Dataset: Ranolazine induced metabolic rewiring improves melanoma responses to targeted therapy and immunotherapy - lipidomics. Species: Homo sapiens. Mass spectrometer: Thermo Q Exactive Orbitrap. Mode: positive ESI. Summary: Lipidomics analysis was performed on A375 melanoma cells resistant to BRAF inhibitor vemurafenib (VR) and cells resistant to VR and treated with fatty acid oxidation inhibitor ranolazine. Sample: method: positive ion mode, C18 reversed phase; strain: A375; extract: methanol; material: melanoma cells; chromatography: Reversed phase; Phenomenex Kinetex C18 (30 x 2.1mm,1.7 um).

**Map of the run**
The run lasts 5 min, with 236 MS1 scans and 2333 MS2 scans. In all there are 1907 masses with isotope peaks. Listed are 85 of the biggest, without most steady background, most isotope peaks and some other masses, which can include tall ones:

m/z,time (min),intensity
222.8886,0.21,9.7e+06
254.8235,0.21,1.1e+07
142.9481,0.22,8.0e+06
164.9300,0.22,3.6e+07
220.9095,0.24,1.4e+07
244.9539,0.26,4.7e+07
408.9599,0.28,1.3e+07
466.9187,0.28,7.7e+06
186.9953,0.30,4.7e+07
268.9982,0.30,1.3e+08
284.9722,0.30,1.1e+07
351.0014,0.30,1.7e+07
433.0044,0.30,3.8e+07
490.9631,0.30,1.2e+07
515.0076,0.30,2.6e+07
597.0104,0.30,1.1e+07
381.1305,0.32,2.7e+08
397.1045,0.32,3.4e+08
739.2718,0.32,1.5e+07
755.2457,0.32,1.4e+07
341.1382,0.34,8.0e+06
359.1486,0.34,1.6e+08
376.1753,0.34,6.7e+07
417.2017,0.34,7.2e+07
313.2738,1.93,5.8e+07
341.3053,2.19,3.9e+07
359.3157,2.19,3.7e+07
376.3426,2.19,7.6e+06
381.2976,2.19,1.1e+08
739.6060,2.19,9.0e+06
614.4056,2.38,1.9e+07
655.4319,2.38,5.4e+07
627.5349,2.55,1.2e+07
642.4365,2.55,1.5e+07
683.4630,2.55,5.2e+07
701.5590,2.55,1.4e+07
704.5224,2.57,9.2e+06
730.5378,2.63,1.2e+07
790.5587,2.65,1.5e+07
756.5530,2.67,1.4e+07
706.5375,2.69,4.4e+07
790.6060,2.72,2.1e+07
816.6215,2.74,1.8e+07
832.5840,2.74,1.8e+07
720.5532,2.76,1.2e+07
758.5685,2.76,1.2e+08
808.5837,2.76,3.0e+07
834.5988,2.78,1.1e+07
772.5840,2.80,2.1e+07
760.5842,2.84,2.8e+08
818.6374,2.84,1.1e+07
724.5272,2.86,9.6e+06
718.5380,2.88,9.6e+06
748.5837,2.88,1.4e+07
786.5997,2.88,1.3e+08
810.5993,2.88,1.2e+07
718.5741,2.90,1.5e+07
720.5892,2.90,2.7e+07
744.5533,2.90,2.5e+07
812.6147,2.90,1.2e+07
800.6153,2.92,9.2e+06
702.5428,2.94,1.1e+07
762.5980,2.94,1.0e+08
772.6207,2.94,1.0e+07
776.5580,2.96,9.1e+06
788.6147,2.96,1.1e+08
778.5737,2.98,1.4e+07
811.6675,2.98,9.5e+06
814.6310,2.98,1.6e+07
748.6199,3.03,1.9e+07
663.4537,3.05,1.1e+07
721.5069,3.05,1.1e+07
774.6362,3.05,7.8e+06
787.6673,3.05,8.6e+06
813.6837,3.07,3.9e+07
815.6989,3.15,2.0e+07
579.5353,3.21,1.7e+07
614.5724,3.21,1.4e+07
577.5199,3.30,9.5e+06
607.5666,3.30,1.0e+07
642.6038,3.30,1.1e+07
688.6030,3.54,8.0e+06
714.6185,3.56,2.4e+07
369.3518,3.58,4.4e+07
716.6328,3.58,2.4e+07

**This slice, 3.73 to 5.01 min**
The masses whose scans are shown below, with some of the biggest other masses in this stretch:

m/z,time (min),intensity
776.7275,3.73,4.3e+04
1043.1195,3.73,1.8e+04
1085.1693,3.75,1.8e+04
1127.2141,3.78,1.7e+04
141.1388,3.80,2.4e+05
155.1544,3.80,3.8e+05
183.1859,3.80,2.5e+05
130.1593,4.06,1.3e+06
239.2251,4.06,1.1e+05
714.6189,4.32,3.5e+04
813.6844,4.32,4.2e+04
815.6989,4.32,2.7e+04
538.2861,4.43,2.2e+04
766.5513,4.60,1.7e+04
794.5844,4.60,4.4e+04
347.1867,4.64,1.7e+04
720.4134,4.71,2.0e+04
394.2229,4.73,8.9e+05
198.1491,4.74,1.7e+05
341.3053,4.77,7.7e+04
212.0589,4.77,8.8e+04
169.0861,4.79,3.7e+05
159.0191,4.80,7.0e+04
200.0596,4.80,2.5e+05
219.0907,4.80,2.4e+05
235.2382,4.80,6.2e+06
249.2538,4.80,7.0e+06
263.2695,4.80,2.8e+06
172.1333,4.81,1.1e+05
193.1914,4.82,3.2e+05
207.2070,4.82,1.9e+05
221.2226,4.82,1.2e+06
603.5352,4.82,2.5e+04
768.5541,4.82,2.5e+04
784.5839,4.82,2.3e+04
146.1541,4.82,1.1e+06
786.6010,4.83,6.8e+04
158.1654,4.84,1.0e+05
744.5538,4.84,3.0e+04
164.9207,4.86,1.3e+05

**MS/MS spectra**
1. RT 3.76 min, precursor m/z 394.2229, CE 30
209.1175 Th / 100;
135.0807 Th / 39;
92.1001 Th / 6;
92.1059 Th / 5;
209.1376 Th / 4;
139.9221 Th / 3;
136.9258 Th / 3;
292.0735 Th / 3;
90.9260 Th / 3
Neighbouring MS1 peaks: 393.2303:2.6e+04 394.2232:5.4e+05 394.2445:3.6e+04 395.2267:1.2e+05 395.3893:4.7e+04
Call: [M+NH4]+ of C21H28O6; best candidate, uncertain: Bisphenol A bis(2,3-dihydroxypropyl) ether, CC(C)(c1ccc(OCC(O)CO)cc1)c1ccc(OCC(O)CO)cc1.
Assigned peaks:
  135.0807 = C9H11O+
  209.1175 = C12H17O3+
Possible structures for C21H28O6 [M+NH4]+ (probability):
  Bisphenol A bis(2,3-dihydroxypropyl) ether, CC(C)(c1ccc(OCC(O)CO)cc1)c1ccc(OCC(O)CO)cc1, p=0.53
  none of these, p=0.47

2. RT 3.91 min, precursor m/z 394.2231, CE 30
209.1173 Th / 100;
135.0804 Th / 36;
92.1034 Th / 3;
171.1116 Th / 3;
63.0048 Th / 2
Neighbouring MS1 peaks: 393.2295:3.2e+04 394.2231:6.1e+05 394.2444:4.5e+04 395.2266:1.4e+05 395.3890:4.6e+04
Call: Composition C21H32NO6+; not identified further. A better scan would help confirm this.

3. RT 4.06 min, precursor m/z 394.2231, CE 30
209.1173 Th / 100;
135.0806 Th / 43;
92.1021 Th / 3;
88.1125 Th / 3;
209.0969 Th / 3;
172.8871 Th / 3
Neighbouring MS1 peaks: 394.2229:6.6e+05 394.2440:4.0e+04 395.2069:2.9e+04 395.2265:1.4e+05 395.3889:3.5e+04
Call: Best ion formula, uncertain: C21H32NO6+. A better scan would help confirm this.

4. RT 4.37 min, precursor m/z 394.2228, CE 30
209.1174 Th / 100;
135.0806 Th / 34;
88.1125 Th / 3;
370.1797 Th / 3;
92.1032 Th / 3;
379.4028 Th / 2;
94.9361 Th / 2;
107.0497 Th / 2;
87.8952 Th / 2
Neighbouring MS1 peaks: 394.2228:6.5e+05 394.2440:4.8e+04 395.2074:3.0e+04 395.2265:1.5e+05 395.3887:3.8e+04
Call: [M+NH4]+ of C21H28O6: Bisphenol A bis(2,3-dihydroxypropyl) ether, CC(C)(c1ccc(OCC(O)CO)cc1)c1ccc(OCC(O)CO)cc1.

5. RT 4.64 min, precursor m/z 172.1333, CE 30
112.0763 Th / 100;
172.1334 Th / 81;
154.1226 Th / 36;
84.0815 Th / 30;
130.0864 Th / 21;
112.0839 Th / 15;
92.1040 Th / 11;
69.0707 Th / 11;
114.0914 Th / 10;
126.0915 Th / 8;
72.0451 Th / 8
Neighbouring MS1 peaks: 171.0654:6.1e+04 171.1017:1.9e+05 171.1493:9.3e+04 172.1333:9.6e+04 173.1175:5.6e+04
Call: C9H18NO2+; most likely C9H17NO2 as [M+H]+. No structure assigned.
Assigned peaks:
  69.0707 = C5H9+
  72.0451 = C3H6NO+
  84.0815 = C5H10N+ (loss of C4H8O2)
  112.0763 = C6H10NO+ (loss of C3H8O)
  114.0914 = C6H12NO+ (loss of C3H6O)
  126.0915 = C7H12NO+ (loss of C2H6O)
  130.0864 = C6H12NO2+ (loss of C3H6)
  154.1226 = C9H16NO+ (loss of H2O)
  172.1334 = precursor

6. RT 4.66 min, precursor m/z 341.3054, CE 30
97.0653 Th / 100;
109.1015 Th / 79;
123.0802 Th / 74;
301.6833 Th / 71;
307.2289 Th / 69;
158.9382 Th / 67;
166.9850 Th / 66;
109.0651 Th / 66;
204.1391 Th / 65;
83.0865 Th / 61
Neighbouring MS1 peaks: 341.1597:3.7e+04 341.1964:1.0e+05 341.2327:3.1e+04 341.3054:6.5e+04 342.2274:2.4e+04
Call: Best ion formula, uncertain: C21H41O3+. The spectrum may be mixed.
Assigned peaks:
  83.0865 = C6H11+
  97.0653 = C6H9O+
  109.0651 = C7H9O+
  109.1015 = C8H13+
  123.0802 = C8H11O+
Possible structures for C21H40O3 [M+H]+ (probability):
  Glycidyl stearate, CCCCCCCCCCCCCCCCCC(=O)OCC1CO1, p=0.15
  methyl 2-(5-tetradecyloxolan-2-yl)acetate, CCCCCCCCCCCCCCC1CCC(CC(=O)OC)O1, p=0.05
  methyl 2-(6-tridecyloxan-2-yl)acetate, CCCCCCCCCCCCCC1CCCC(CC(=O)OC)O1, p=0.05
  2-methoxyethyl (Z)-octadec-9-enoate, CCCCCCCCC=CCCCCCCCC(=O)OCCOC, p=0.05
  none of these, p=0.70

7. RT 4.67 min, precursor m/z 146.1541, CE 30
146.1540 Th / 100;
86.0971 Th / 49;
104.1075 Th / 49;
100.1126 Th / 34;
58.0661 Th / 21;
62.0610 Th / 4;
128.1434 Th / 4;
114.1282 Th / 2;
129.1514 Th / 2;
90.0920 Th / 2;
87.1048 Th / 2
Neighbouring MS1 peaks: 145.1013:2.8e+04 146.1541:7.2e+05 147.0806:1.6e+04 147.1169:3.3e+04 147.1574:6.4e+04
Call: C8H20NO+; most likely C8H19NO as [M+H]+. No structure assigned. Class: Organonitrogen compounds.
Assigned peaks:
  58.0661 = C3H8N+ (loss of C5H12O)
  62.0610 = C2H8NO+ (loss of C6H12)
  86.0971 = C5H12N+ (loss of C3H8O)
  100.1126 = C6H14N+ (loss of C2H6O)
  104.1075 = C5H14NO+ (loss of C3H6)
  114.1282 = C7H16N+ (loss of CH4O)
  128.1434 = C8H18N+ (loss of H2O)
  146.1540 = precursor
Possible structures for C8H19NO [M+H]+ (probability):
  N-ethyl-N-propylpropan-1-amine oxide, CCC[N+]([O-])(CC)CCC, p=0.31
  CCCC[N+](C)([O-])CCC (in silico), p=0.06
  none of these, p=0.63

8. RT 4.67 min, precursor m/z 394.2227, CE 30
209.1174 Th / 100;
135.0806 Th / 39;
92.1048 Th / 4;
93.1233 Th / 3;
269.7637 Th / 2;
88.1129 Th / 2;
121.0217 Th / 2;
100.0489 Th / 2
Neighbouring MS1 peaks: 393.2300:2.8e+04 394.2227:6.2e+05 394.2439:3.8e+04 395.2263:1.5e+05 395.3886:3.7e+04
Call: [M+NH4]+ of C21H28O6; best candidate, uncertain: Bisphenol A bis(2,3-dihydroxypropyl) ether, CC(C)(c1ccc(OCC(O)CO)cc1)c1ccc(OCC(O)CO)cc1.

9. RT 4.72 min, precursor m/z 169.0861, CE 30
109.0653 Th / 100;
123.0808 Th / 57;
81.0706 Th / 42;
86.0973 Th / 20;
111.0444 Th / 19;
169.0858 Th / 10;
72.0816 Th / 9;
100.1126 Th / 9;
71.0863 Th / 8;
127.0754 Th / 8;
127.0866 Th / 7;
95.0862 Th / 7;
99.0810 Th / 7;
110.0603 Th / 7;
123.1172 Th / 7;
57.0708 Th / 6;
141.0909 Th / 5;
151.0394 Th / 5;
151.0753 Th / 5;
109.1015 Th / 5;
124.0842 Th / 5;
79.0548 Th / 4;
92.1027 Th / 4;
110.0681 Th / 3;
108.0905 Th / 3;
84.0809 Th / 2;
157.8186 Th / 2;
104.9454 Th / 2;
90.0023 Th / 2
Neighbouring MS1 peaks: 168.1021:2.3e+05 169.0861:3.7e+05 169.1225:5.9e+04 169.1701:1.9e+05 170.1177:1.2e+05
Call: Mass differences fit CH2O2 to 123.0808, C2H4O2 to 109.0653. By mass alone: 123.0808 C8H11O+, 111.0444 C6H7O2+, 110.0603 C6H8NO+, 109.0653 C7H9O+, 99.0810 C6H11O+, 95.0862 C7H11+, 81.0706 C6H9+, 71.0863 C5H11+, 57.0708 C4H9+. No formula scored well. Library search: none.

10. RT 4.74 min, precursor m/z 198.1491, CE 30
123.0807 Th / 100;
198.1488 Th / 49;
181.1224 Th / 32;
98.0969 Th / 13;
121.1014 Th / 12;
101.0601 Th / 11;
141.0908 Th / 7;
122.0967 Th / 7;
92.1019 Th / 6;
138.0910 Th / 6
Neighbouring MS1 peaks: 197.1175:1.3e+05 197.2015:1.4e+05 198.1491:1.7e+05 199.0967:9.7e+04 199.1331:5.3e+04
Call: Composition C11H20NO2+; not identified further.
Assigned peaks:
  98.0969 = C6H12N+
  101.0601 = C5H9O2+ (loss of C6H11N)
  121.1014 = C9H13+ (loss of C2H7NO2)
  122.0967 = C8H12N+ (loss of C3H8O2)
  123.0807 = C8H11O+ (loss of C3H9NO)
  181.1224 = C11H17O2+ (loss of NH3)
  198.1488 = precursor

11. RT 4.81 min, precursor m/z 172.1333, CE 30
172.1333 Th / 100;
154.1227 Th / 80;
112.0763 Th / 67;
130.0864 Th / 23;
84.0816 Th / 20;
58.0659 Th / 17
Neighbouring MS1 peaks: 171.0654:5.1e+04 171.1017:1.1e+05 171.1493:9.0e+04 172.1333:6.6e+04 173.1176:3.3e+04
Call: C9H18NO2+; most likely C9H17NO2 as [M+H]+. No structure assigned.
Assigned peaks:
  58.0659 = C3H8N+
  84.0816 = C5H10N+ (loss of C4H8O2)
  112.0763 = C6H10NO+ (loss of C3H8O)
  130.0864 = C6H12NO2+ (loss of C3H6)
  154.1227 = C9H16NO+ (loss of H2O)
  172.1333 = precursor

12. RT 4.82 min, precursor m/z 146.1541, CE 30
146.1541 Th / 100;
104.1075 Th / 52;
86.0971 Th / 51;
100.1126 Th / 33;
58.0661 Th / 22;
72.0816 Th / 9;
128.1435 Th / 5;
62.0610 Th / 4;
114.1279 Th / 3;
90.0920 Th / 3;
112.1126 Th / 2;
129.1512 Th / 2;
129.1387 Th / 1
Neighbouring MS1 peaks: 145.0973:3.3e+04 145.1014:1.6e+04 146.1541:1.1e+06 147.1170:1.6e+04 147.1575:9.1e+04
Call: C8H20NO+; most likely C8H19NO as [M+H]+. No structure assigned.
Assigned peaks:
  58.0661 = C3H8N+ (loss of C5H12O)
  62.0610 = C2H8NO+ (loss of C6H12)
  72.0816 = C4H10N+ (loss of C4H10O)
  86.0971 = C5H12N+ (loss of C3H8O)
  90.0920 = C4H12NO+ (loss of C4H8)
  100.1126 = C6H14N+ (loss of C2H6O)
  104.1075 = C5H14NO+ (loss of C3H6)
  112.1126 = C7H14N+
  114.1279 = C7H16N+ (loss of CH4O)
  128.1435 = C8H18N+ (loss of H2O)
  146.1541 = precursor
Possible structures for C8H19NO [M+H]+ (probability):
  N-ethyl-N-propylpropan-1-amine oxide, CCC[N+]([O-])(CC)CCC, p=0.31
  CCCC[N+](C)([O-])CCC (in silico), p=0.06
  none of these, p=0.63

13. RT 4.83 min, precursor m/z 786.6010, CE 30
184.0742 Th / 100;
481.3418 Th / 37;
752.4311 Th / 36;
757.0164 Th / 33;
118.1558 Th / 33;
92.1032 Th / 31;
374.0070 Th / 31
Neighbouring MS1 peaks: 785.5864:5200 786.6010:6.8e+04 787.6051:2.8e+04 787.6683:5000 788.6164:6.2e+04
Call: Lipid: PC 36:2 (C44H84NO8P, [M+H]+). Sum composition; the individual chains are not resolved.
Assigned peaks:
  184.0742 = C5H15NO4P+

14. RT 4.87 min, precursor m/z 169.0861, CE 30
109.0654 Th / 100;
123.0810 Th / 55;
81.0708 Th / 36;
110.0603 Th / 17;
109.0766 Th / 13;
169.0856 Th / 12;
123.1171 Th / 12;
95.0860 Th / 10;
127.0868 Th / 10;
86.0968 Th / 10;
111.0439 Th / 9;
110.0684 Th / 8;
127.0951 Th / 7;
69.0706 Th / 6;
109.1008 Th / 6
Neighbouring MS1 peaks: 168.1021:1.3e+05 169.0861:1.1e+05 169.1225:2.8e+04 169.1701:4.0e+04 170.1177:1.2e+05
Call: C9H13O3+; most likely C9H12O3 as [M+H]+. No structure assigned.
Assigned peaks:
  69.0706 = C5H9+
  81.0708 = C6H9+ (loss of C3H4O3)
  95.0860 = C7H11+ (loss of C2H2O3)
  109.0654 = C7H9O+ (loss of C2H4O2)
  111.0439 = C6H7O2+ (loss of C3H6O)
  123.0810 = C8H11O+ (loss of CH2O2)
  169.0856 = precursor
Possible structures for C9H12O3 [M+H]+ (probability):
  3-methyl-2-(3-oxobutyl)-2H-furan-5-one, CC(=O)CCC1OC(=O)C=C1C, p=0.40
  3,5-dimethyl-5-(2-oxopropyl)furan-2-one, CC(=O)CC1(C)C=C(C)C(=O)O1, p=0.10
  CC(=O)CCC1=C(C)COC1=O (in silico), p=0.05
  none of these, p=0.45

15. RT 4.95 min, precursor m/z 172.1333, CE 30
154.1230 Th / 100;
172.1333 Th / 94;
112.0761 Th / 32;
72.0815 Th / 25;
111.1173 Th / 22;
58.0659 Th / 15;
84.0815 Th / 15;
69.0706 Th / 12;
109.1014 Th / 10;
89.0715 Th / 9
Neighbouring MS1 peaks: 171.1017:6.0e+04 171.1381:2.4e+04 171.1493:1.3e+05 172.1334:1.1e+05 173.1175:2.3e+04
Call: Composition C9H18NO2+; not identified further.
Assigned peaks:
  58.0659 = C3H8N+
  69.0706 = C5H9+
  72.0815 = C4H10N+
  84.0815 = C5H10N+ (loss of C4H8O2)
  109.1014 = C8H13+ (loss of CH5NO2)
  111.1173 = C8H15+ (loss of CH3NO2)
  112.0761 = C6H10NO+ (loss of C3H8O)
  154.1230 = C9H16NO+ (loss of H2O)
  172.1333 = precursor

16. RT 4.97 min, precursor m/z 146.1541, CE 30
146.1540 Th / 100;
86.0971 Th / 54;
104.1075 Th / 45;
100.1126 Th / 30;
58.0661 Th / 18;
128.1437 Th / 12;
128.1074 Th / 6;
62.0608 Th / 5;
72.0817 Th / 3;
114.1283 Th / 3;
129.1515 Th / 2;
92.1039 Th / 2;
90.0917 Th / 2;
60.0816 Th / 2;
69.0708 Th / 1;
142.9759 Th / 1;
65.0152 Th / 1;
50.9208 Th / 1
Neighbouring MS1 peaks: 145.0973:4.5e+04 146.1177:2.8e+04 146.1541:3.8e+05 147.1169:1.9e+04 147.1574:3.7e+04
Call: C8H20NO+; most likely C8H19NO as [M+H]+. No structure assigned.
Assigned peaks:
  58.0661 = C3H8N+ (loss of C5H12O)
  62.0608 = C2H8NO+ (loss of C6H12)
  72.0817 = C4H10N+ (loss of C4H10O)
  86.0971 = C5H12N+ (loss of C3H8O)
  100.1126 = C6H14N+ (loss of C2H6O)
  104.1075 = C5H14NO+ (loss of C3H6)
  114.1283 = C7H16N+ (loss of CH4O)
  128.1437 = C8H18N+ (loss of H2O)
  146.1540 = precursor
Possible structures for C8H19NO [M+H]+ (probability):
  N-ethyl-N-propylpropan-1-amine oxide, CCC[N+]([O-])(CC)CCC, p=0.31
  CCCC[N+](C)([O-])CCC (in silico), p=0.06
  none of these, p=0.63

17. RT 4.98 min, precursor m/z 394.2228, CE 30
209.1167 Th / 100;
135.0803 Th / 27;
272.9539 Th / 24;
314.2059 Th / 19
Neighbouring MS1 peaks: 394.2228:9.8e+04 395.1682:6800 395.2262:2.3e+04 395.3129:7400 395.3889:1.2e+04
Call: Best ion formula, uncertain: C21H32NO6+.

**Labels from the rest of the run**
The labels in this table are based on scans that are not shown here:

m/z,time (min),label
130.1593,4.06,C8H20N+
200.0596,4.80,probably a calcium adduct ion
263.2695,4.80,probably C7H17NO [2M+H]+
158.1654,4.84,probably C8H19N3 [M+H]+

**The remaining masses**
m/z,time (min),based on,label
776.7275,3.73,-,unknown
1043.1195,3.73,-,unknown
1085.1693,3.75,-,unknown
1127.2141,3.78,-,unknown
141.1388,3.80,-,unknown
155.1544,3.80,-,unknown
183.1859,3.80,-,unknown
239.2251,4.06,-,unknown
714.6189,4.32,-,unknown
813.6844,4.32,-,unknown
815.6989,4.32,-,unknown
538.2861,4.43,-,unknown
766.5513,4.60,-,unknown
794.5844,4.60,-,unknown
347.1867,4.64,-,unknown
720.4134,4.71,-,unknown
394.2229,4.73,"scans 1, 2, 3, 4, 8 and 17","likely Bisphenol A bis(2,3-dihydroxypropyl) ether, C21H28O6 [M+NH4]+, usually a lab contaminant"
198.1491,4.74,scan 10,C11H20NO2+
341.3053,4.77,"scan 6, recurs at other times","tentatively C21H41O3+ (the spectrum may be mixed) (perhaps background, or a peak's tail)"
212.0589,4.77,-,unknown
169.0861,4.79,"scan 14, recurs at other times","probably C9H12O3 [M+H]+ (perhaps background, or a peak's tail)"
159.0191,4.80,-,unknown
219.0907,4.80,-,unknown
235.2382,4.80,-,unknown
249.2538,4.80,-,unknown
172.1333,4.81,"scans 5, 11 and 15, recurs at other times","probably C9H17NO2 [M+H]+ (perhaps background, or a peak's tail)"
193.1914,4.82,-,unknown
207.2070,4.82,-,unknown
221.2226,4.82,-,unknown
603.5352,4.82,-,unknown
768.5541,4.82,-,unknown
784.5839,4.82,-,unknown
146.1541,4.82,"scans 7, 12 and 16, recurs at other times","probably C8H19NO [M+H]+ (perhaps background, or a peak's tail)"
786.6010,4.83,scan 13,"PC 36:2, C44H84NO8P [M+H]+"
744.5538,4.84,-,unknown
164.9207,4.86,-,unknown